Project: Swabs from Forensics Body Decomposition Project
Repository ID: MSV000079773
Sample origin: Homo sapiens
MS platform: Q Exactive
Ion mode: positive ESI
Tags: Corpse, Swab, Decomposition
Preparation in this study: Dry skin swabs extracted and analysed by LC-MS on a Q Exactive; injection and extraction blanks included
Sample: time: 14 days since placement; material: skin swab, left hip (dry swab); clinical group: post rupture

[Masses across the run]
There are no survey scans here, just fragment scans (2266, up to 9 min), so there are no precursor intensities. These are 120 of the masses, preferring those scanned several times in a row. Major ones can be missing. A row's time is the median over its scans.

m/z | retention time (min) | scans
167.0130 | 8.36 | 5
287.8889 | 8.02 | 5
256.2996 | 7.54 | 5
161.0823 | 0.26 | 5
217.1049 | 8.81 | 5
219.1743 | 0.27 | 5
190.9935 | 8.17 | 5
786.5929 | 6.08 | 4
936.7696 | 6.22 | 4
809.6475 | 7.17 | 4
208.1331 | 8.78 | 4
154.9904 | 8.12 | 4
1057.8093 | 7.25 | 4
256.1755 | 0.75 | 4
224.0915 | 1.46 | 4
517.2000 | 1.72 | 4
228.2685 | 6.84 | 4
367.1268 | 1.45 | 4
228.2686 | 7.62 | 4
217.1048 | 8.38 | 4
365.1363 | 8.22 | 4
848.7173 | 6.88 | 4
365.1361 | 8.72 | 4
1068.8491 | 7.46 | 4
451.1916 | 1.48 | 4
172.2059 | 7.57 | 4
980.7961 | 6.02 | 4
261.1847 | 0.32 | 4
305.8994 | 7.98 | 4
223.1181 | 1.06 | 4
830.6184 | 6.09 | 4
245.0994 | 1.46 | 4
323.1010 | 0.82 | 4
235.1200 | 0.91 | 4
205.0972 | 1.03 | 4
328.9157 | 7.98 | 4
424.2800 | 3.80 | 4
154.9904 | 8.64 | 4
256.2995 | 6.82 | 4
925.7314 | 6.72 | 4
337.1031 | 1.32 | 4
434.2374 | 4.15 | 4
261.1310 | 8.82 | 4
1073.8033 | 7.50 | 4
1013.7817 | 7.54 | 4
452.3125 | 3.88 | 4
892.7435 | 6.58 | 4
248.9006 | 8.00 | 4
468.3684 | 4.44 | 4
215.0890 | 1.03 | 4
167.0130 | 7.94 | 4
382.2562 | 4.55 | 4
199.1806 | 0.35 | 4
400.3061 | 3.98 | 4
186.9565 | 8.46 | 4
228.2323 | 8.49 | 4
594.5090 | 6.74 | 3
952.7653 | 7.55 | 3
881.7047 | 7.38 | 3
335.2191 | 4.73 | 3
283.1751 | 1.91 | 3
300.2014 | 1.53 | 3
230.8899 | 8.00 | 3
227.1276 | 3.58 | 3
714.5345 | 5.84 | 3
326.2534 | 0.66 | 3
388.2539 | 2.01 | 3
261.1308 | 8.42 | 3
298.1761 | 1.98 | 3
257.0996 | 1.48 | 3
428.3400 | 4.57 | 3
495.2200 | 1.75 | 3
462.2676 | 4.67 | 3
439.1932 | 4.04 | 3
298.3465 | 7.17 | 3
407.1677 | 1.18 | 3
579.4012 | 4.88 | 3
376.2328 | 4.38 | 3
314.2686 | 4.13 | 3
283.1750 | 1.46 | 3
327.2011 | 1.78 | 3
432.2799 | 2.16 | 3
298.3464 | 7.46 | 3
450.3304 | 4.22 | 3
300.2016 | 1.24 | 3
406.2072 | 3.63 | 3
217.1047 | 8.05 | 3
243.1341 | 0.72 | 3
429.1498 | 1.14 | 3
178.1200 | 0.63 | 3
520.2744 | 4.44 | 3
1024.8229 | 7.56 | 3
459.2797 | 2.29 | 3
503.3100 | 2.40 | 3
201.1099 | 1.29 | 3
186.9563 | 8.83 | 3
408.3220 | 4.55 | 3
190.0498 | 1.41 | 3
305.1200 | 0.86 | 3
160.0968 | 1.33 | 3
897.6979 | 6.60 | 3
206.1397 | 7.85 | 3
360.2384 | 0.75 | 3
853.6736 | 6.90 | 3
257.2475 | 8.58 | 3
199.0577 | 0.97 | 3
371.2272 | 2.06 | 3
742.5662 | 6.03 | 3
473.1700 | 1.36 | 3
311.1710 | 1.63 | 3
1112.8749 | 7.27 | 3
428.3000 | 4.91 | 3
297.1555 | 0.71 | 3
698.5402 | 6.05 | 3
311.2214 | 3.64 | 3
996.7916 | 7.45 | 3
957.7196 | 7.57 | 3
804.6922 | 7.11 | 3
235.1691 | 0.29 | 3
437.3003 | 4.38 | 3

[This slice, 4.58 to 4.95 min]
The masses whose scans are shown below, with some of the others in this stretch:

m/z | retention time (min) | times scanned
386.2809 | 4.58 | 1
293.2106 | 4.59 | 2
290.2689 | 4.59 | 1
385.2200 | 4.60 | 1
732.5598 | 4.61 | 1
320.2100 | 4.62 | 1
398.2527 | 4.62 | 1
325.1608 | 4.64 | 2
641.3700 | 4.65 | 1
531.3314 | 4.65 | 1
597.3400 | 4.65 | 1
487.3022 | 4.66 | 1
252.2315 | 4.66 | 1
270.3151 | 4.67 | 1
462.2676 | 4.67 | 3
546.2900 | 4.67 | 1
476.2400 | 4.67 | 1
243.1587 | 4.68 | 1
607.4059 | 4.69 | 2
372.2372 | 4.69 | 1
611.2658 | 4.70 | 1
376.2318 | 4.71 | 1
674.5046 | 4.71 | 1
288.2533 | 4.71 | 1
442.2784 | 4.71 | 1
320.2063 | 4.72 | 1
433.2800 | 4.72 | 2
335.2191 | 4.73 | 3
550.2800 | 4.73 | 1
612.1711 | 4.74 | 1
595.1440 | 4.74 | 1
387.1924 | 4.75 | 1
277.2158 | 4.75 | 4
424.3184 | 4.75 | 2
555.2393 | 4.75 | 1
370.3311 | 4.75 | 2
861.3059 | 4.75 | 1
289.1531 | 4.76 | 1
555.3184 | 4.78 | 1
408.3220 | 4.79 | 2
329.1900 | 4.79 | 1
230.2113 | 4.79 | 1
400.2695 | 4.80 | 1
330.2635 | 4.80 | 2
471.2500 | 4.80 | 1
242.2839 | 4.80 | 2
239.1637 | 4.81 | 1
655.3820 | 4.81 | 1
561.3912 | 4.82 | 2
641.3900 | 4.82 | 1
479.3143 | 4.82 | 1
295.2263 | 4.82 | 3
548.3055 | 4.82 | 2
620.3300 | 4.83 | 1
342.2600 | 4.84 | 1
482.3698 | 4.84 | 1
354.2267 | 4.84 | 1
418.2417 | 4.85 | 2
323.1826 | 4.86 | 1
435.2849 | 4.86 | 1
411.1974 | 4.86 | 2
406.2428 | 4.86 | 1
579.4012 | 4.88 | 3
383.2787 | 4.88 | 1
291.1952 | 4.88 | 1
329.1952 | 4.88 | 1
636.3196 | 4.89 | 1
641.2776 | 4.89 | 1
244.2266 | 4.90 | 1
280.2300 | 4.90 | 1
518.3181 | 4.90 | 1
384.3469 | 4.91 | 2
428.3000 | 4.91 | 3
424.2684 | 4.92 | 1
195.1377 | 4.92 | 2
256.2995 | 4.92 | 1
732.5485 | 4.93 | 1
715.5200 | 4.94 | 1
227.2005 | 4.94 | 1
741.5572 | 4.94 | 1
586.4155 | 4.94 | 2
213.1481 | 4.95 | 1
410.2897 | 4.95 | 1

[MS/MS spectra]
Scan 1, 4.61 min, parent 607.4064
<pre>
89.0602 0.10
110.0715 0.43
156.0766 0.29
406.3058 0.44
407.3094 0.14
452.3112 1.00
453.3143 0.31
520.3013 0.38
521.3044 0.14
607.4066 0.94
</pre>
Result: By mass alone: 156.0766 C6H10N3O2+, 89.0602 C4H9O2+.

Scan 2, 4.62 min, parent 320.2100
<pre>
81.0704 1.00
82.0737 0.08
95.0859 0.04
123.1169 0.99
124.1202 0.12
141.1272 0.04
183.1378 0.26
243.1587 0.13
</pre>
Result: By mass alone: 123.1169 C9H15+, 81.0704 C6H9+.

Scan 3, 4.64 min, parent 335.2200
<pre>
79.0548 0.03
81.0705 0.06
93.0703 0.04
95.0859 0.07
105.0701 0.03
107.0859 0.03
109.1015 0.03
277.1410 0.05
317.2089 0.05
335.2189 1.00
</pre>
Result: By mass alone: 109.1015 C8H13+, 107.0859 C8H11+, 105.0701 C8H9+, 95.0859 C7H11+, 93.0703 C7H9+, 81.0705 C6H9+, 79.0548 C6H7+.

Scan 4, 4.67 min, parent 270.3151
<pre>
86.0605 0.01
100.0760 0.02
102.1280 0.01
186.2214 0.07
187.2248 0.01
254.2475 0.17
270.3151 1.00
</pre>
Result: Composition C18H40N+; not identified further.

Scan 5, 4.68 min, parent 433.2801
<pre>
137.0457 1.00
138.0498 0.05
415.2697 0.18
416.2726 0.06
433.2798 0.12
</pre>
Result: Best ion formula, uncertain: C23H37N4O4+. (p = 0.61).
Peak formulas, by exact mass: 433.2798 precursor; 415.2697 C23H35N4O3+ loss of H2O; 137.0457 C5H5N4O+

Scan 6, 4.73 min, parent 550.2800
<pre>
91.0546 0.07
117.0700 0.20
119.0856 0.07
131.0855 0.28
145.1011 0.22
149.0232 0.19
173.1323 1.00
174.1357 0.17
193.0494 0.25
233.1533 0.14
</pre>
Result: By mass alone: 173.1323 C13H17+, 145.1011 C11H13+, 131.0855 C10H11+, 119.0856 C9H11+, 117.0700 C9H9+, 91.0546 C7H7+.

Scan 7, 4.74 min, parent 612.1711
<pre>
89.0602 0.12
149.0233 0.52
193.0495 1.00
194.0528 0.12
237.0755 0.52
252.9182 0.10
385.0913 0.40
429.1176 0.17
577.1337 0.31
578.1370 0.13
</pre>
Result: [M+NH4]+ of C30H26O13; a weak lead is O=C(O)c1ccc(C(=O)OCCOC(=O)c2ccc(C(=O)OCCOC(=O)c3ccc(C(=O)OCCO)cc3)cc2)cc1 or something close to it. (p = 0.50). Likely class: Carboxylic acids and derivatives.
Peak formulas, by exact mass: 577.1337 C30H25O12+ loss of H2O + NH3; 429.1176 C22H21O9+; 385.0913 C20H17O8+; 237.0755 C12H13O5+; 193.0495 C10H9O4+; 149.0233 C8H5O3+; 89.0602 C4H9O2+
Structure candidates for C30H26O13 [M+NH4]+, most likely first: O=C(O)c1ccc(C(=O)OCCOC(=O)c2ccc(C(=O)OCCOC(=O)c3ccc(C(=O)OCCO)cc3)cc2)cc1, p=0.26; other, p=0.74

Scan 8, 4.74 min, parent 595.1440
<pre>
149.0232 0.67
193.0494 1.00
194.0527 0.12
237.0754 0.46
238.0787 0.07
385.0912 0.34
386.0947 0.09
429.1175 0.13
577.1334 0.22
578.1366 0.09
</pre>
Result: Elutes with scan 7, and together they fit one molecule, C30H26O13, as [M+NH4]+ there and [M+H]+ here. [M+H]+ of C30H26O13; best candidate, uncertain: O=C(O)c1ccc(C(=O)OCCOC(=O)c2ccc(C(=O)OCCOC(=O)c3ccc(C(=O)OCCO)cc3)cc2)cc1. (p = 0.61).
Peak formulas, by exact mass: 577.1334 C30H25O12+ loss of H2O; 429.1175 C22H21O9+; 385.0912 C20H17O8+; 237.0754 C12H13O5+; 193.0494 C10H9O4+; 149.0232 C8H5O3+
Structure candidates for C30H26O13 [M+H]+, most likely first: O=C(O)c1ccc(C(=O)OCCOC(=O)c2ccc(C(=O)OCCOC(=O)c3ccc(C(=O)OCCO)cc3)cc2)cc1, p=0.61; other, p=0.39

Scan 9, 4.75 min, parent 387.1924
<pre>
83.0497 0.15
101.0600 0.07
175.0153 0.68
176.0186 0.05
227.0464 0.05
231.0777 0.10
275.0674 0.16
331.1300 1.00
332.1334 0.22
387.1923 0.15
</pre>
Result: Best ion formula, uncertain: C21H27N2O5+. (p = 0.75).
Peak formulas, by exact mass: 387.1923 precursor; 331.1300 C17H19N2O5+ loss of C4H8; 275.0674 C13H11N2O5+; 231.0777 C12H11N2O3+; 227.0464 C12H7N2O3+; 101.0600 C5H9O2+; 83.0497 C5H7O+

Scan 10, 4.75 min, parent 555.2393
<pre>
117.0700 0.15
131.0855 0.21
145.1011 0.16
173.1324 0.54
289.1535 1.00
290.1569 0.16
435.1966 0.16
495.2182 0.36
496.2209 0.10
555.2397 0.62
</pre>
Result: Best ion formula, uncertain: C25H40NaO12+. Another ion of the same compound would help confirm this.

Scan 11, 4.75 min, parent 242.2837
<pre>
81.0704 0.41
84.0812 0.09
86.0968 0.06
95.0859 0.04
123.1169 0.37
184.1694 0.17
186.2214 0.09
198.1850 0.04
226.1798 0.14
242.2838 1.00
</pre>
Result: Composition C16H36N+; not identified further.

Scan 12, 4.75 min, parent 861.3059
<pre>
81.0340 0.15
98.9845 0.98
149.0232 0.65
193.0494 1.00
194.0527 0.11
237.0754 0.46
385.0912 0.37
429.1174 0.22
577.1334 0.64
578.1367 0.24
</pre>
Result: By mass alone: 81.0340 C5H5O+.

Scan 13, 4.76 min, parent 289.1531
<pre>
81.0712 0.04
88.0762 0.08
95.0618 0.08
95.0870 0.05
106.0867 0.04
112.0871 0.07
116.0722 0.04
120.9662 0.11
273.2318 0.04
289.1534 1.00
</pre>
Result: By mass alone: 106.0867 C4H12NO2+, 88.0762 C4H10NO+.

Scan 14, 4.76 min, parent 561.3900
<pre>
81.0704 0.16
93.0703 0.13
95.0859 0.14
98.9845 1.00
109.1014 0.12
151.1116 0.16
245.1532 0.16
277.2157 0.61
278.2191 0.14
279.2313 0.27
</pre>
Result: By mass alone: 109.1014 C8H13+, 95.0859 C7H11+, 93.0703 C7H9+, 81.0704 C6H9+.

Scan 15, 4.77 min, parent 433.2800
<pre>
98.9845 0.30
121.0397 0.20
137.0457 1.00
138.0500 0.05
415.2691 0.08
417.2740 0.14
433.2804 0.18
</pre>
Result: Best ion formula, uncertain: C23H37N4O4+. (p = 0.61).
Peak formulas, by exact mass: 433.2804 precursor; 415.2691 C23H35N4O3+ loss of H2O; 137.0457 C5H5N4O+; 121.0397 C6H5N2O+

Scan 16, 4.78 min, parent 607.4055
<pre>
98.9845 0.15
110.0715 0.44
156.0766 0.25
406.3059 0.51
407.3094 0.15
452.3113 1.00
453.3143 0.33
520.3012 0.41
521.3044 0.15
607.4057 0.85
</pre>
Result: By mass alone: 156.0766 C6H10N3O2+.

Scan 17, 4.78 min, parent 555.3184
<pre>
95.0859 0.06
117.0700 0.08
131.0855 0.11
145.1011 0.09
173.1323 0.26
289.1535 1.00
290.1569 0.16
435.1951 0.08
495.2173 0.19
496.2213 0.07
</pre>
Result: By mass alone: 173.1323 C13H17+, 145.1011 C11H13+, 131.0855 C10H11+, 117.0700 C9H9+, 95.0859 C7H11+.

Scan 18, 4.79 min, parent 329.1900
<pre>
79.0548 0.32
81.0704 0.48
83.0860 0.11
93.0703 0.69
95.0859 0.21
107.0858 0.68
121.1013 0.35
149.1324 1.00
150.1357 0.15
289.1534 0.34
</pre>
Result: Candidate ion formulas, none certain: C24H25O+, score 0.73. Assuming C24H25O+: assigned ions: 149.1324 C11H17+, 121.1013 C9H13+, 107.0858 C8H11+, 95.0859 C7H11+, 93.0703 C7H9+, 83.0860 C6H11+, 81.0704 C6H9+, 79.0548 C6H7+.

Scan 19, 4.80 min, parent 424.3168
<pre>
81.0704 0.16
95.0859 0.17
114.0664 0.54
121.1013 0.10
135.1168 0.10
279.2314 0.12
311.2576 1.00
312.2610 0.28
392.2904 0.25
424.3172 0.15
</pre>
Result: Losses from the precursor: CH4O to 392.2904. By mass alone: 135.1168 C10H15+, 121.1013 C9H13+, 95.0859 C7H11+, 81.0704 C6H9+. Candidate ion formulas, none certain: C23H42N3O4+, score 0.36.

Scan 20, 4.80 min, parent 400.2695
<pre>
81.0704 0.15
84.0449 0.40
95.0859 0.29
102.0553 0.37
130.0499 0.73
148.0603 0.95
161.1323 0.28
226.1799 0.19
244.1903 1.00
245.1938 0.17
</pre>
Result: Ion C21H38NO6+, likely [M+H]+ of C21H37NO6; structure open. (p = 0.90). Likely class: Carboxylic acids and derivatives.
Peak formulas, by exact mass: 244.1903 C13H26NO3+; 226.1799 C13H24NO2+; 161.1323 C12H17+; 148.0603 C5H10NO4+; 130.0499 C5H8NO3+; 102.0553 C4H8NO2+; 95.0859 C7H11+; 84.0449 C4H6NO+; 81.0704 C6H9+

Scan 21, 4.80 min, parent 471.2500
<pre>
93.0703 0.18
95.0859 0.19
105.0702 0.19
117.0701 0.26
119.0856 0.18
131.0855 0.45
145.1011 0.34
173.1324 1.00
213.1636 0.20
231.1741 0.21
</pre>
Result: By mass alone: 173.1324 C13H17+, 145.1011 C11H13+, 131.0855 C10H11+, 119.0856 C9H11+, 117.0701 C9H9+, 105.0702 C8H9+, 95.0859 C7H11+, 93.0703 C7H9+. Candidate ion formulas, none certain: C24H40O7P+, score 0.34. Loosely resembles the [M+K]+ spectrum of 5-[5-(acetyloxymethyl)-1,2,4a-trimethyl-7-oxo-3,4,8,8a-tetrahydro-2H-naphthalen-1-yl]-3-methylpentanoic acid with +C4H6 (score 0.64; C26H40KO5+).

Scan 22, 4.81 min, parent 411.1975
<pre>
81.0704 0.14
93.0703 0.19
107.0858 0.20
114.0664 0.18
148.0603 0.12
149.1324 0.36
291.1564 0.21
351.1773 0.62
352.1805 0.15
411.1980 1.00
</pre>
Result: Ion C19H32NaO8+, likely [M+Na]+ of C19H32O8; structure open. (p = 0.96). Likely class: Carboxylic acids and derivatives.
Peak formulas, by exact mass: 411.1980 precursor; 351.1773 C17H28NaO6+ loss of C2H4O2; 291.1564 C15H24NaO4+; 149.1324 C11H17+; 107.0858 C8H11+; 93.0703 C7H9+; 81.0704 C6H9+

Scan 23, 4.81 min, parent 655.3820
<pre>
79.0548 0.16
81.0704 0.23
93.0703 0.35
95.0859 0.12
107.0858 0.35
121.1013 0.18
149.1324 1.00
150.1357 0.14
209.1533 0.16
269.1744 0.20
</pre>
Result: By mass alone: 149.1324 C11H17+, 121.1013 C9H13+, 107.0858 C8H11+, 95.0859 C7H11+, 93.0703 C7H9+, 81.0704 C6H9+, 79.0548 C6H7+.

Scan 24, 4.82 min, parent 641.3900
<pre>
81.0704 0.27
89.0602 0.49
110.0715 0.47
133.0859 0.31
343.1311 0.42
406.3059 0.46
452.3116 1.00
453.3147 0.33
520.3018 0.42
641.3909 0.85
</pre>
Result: By mass alone: 89.0602 C4H9O2+, 81.0704 C6H9+. Possible markers: 89.0602 (polyethylene glycol unit).

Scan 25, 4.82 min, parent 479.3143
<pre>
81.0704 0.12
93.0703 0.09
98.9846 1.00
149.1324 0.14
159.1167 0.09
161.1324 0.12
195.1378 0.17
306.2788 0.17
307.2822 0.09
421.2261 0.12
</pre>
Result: By mass alone: 161.1324 C12H17+, 159.1167 C12H15+, 149.1324 C11H17+, 93.0703 C7H9+, 81.0704 C6H9+.

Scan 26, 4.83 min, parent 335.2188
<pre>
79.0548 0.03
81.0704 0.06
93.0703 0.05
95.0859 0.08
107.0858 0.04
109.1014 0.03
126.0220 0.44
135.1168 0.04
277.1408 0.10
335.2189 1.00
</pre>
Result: Ion C18H32NaO4+, likely [M+Na]+ of C18H32O4; structure open.

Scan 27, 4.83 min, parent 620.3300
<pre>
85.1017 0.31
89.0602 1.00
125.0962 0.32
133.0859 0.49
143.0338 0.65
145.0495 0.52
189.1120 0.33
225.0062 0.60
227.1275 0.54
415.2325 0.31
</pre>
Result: By mass alone: 89.0602 C4H9O2+, 85.1017 C6H13+. Possible markers: 89.0602 (polyethylene glycol unit).

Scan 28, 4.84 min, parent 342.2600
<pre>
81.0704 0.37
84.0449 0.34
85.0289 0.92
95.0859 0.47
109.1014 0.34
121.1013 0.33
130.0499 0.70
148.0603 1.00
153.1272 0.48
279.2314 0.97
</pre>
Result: By mass alone: 130.0499 C5H8NO3+, 121.1013 C9H13+, 109.1014 C8H13+, 95.0859 C7H11+, 85.0289 C4H5O2+, 84.0449 C4H6NO+, 81.0704 C6H9+. Possible markers: 84.0449 (glutamate or glutamine fragment).

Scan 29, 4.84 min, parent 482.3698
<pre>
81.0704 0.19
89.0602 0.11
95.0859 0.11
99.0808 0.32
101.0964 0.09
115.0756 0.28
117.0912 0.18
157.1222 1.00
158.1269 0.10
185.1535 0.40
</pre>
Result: Ion C24H52NO8+, likely [M+NH4]+ of C24H48O8; structure open. A better scan would help confirm this. (p = 0.85).
Peak formulas, by exact mass: 185.1535 C11H21O2+; 157.1222 C9H17O2+; 117.0912 C6H13O2+; 115.0756 C6H11O2+; 101.0964 C6H13O+; 99.0808 C6H11O+; 95.0859 C7H11+; 89.0602 C4H9O2+; 81.0704 C6H9+

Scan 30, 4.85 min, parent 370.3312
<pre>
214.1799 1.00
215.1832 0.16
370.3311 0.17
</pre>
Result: Ion C22H44NO3+, likely [M+H]+ of C22H43NO3; structure open. (p = 0.90).
Peak formulas, by exact mass: 370.3311 precursor; 214.1799 C12H24NO2+

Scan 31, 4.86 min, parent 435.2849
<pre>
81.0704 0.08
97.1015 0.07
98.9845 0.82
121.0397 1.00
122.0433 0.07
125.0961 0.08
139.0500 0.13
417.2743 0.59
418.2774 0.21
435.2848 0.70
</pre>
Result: Losses from the precursor: H2O to 417.2743. By mass alone: 139.0500 C6H7N2O2+, 97.1015 C7H13+, 81.0704 C6H9+.

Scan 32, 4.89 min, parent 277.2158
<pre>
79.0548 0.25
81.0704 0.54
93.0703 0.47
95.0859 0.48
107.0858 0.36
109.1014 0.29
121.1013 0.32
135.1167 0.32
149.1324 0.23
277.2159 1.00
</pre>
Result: Composition C18H29O2+; not identified further. (p = 1.00).
Peak formulas, by exact mass: 277.2159 precursor; 149.1324 C11H17+; 135.1167 C10H15+; 121.1013 C9H13+; 109.1014 C8H13+; 107.0858 C8H11+; 95.0859 C7H11+; 93.0703 C7H9+; 81.0704 C6H9+; 79.0548 C6H7+

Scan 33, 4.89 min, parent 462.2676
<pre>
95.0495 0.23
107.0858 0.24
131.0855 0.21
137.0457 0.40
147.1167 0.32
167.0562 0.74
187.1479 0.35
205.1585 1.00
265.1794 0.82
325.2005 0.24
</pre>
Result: Ion C22H40NO9+, likely [M+NH4]+ of C22H36O9; structure open. (p = 0.96). Likely class: Carboxylic acids and derivatives.
Peak formulas, by exact mass: 325.2005 C18H29O5+; 265.1794 C16H25O3+; 205.1585 C14H21O+; 187.1479 C14H19+; 167.0562 C5H11O6+; 147.1167 C11H15+; 131.0855 C10H11+; 107.0858 C8H11+; 95.0495 C6H7O+

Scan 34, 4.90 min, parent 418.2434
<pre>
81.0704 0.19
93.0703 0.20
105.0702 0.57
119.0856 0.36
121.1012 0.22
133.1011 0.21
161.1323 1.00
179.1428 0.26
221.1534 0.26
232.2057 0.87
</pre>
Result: Composition C20H36NO8+; not identified further. (p = 0.99). Likely class: Carboxylic acids and derivatives.
Peak formulas, by exact mass: 232.2057 C16H26N+; 221.1534 C14H21O2+; 179.1428 C12H19O+; 161.1323 C12H17+; 121.1012 C9H13+; 119.0856 C9H11+; 105.0702 C8H9+; 93.0703 C7H9+; 81.0704 C6H9+

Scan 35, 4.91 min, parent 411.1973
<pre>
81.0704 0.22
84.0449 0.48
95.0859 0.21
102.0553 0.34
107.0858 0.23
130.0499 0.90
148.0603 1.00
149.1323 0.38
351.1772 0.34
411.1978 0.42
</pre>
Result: Best ion formula, uncertain: C19H32NaO8+. A better scan would help confirm this. Much of the strong signal is not assigned to this ion.

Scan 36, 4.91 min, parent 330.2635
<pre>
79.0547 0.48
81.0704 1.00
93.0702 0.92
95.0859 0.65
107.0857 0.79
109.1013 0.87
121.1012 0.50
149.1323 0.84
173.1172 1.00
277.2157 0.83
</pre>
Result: Appears at about the same time as scan 26, and the two masses fit one molecule, C18H32O4, as [M+Na]+ there and [M+NH4]+ here. So this ion is probably C18H36NO4+.
Peak formulas, by exact mass: 277.2157 C18H29O2+ loss of 2 H2O + NH3; 173.1172 C9H17O3+; 149.1323 C11H17+; 121.1012 C9H13+; 109.1013 C8H13+; 107.0857 C8H11+; 95.0859 C7H11+; 93.0702 C7H9+; 81.0704 C6H9+; 79.0547 C6H7+

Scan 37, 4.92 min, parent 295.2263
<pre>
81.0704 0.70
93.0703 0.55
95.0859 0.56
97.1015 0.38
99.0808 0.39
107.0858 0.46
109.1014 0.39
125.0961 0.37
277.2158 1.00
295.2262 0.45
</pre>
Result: Composition C18H31O3+; not identified further. (p = 1.00).
Peak formulas, by exact mass: 295.2262 precursor; 277.2158 C18H29O2+ loss of H2O; 125.0961 C8H13O+; 109.1014 C8H13+; 107.0858 C8H11+; 99.0808 C6H11O+; 97.1015 C7H13+; 95.0859 C7H11+; 93.0703 C7H9+; 81.0704 C6H9+

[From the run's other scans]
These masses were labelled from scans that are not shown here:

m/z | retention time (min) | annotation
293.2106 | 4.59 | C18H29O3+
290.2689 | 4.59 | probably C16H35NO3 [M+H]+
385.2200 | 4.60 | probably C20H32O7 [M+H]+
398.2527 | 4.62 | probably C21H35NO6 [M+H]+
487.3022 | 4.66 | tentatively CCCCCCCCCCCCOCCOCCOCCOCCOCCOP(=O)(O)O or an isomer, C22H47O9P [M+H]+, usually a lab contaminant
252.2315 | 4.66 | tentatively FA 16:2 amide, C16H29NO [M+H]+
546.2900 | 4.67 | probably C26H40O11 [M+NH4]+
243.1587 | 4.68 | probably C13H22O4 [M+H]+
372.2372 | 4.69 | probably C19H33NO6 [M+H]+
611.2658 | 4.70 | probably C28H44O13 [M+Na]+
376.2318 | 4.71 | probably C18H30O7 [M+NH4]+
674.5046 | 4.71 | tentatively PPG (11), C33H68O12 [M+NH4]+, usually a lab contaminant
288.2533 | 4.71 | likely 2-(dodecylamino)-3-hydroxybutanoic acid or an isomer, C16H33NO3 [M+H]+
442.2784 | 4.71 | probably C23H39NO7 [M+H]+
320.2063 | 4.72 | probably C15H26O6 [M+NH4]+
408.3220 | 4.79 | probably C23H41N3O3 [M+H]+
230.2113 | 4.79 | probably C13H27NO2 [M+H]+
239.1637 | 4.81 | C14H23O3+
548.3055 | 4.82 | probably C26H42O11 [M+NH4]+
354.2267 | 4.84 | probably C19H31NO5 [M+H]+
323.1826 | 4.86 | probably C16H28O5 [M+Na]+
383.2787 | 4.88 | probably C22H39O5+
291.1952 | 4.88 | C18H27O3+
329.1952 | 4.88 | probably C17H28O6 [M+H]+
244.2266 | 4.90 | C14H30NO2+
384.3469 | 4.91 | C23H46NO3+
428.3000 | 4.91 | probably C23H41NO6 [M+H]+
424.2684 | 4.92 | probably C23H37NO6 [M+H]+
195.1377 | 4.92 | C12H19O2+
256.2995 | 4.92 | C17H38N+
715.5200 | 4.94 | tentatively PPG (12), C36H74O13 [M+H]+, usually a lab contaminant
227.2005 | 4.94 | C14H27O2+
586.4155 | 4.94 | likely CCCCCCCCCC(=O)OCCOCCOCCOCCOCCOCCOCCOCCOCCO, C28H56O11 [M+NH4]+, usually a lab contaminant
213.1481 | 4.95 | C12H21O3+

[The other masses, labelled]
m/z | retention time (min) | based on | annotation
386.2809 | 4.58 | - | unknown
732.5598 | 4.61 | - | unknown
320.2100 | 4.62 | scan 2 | unknown
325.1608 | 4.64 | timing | probably [M+Na]+ of the molecule that gives 320.2063 (C15H26O6)
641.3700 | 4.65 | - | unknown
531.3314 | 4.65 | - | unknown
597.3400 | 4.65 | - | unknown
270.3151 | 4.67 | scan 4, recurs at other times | probably C18H40N+ (perhaps background, or a peak's tail)
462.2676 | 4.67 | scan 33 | probably C22H36O9 [M+NH4]+
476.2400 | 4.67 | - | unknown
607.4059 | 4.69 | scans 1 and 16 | unknown
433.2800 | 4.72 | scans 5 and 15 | tentatively C23H37N4O4+
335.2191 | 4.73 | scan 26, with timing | probably [M+Na]+ of the molecule that gives 330.2635 (C18H32O4)
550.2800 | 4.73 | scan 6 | unknown
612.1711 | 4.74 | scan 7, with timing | probably [M+NH4]+ of the molecule that gives 595.1440 (C30H26O13), usually a lab contaminant
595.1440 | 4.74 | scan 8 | tentatively O=C(O)c1ccc(C(=O)OCCOC(=O)c2ccc(C(=O)OCCOC(=O)c3ccc(C(=O)OCCO)cc3)cc2)cc1, C30H26O13 [M+H]+, usually a lab contaminant
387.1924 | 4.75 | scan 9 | tentatively C21H27N2O5+
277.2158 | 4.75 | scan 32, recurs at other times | C18H29O2+ (perhaps background, or a peak's tail)
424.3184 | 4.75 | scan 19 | unknown
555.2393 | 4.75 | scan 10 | tentatively C25H40NaO12+
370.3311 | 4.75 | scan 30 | probably C22H43NO3 [M+H]+
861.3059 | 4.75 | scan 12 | unknown
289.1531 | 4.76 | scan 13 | unknown
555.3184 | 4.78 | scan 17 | unknown
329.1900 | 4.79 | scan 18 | unknown
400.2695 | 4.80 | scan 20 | probably C21H37NO6 [M+H]+
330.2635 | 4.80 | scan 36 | probably C18H32O4 [M+NH4]+
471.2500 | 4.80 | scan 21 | unknown
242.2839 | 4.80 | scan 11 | probably C16H36N+
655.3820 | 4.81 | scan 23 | unknown
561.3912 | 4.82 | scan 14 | unknown
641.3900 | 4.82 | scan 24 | unknown
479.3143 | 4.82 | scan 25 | unknown
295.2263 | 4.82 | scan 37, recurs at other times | C18H31O3+ (perhaps background, or a peak's tail)
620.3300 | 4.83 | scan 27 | unknown
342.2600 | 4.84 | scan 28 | unknown
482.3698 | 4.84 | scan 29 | probably C24H48O8 [M+NH4]+
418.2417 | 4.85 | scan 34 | C20H36NO8+
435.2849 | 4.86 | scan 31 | unknown
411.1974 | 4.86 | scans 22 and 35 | probably C19H32O8 [M+Na]+
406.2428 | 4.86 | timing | probably [M+NH4]+ of the molecule that gives 411.1974 (C19H32O8)
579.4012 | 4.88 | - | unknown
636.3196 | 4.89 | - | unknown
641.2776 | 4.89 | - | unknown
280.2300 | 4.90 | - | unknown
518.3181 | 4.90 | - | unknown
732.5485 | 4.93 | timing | probably [M+NH4]+ of the molecule that gives 715.5200 (tentatively PPG (12)), usually a lab contaminant
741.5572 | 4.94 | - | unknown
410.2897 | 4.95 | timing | probably [M+H-H2O]+ of the molecule that gives 428.3000 (C23H41NO6)

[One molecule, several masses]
- At 4.72 min, 2 masses probably come from one molecule, C15H26O6: 320.2063 [M+NH4]+ and 325.1608 [M+Na]+.
- At 4.74 min, 2 masses probably come from one molecule, tentatively O=C(O)c1ccc(C(=O)OCCOC(=O)c2ccc(C(=O)OCCOC(=O)c3ccc(C(=O)OCCO)cc3)cc2)cc1 (C30H26O13), usually a lab contaminant: 595.1440 [M+H]+ and 612.1711 [M+NH4]+.
- At 4.80 min, 2 masses probably come from one molecule, C18H32O4: 330.2635 [M+NH4]+ and 335.2191 [M+Na]+.
- At 4.86 min, 2 masses probably come from one molecule, C19H32O8: 411.1974 [M+Na]+ and 406.2428 [M+NH4]+.
- At 4.91 min, 2 masses probably come from one molecule, C23H41NO6: 428.3000 [M+H]+ and 410.2897 [M+H-H2O]+.
- At 4.94 min, 2 masses probably come from one molecule, tentatively PPG (12) (C36H74O13), usually a lab contaminant: 715.5200 [M+H]+ and 732.5485 [M+NH4]+.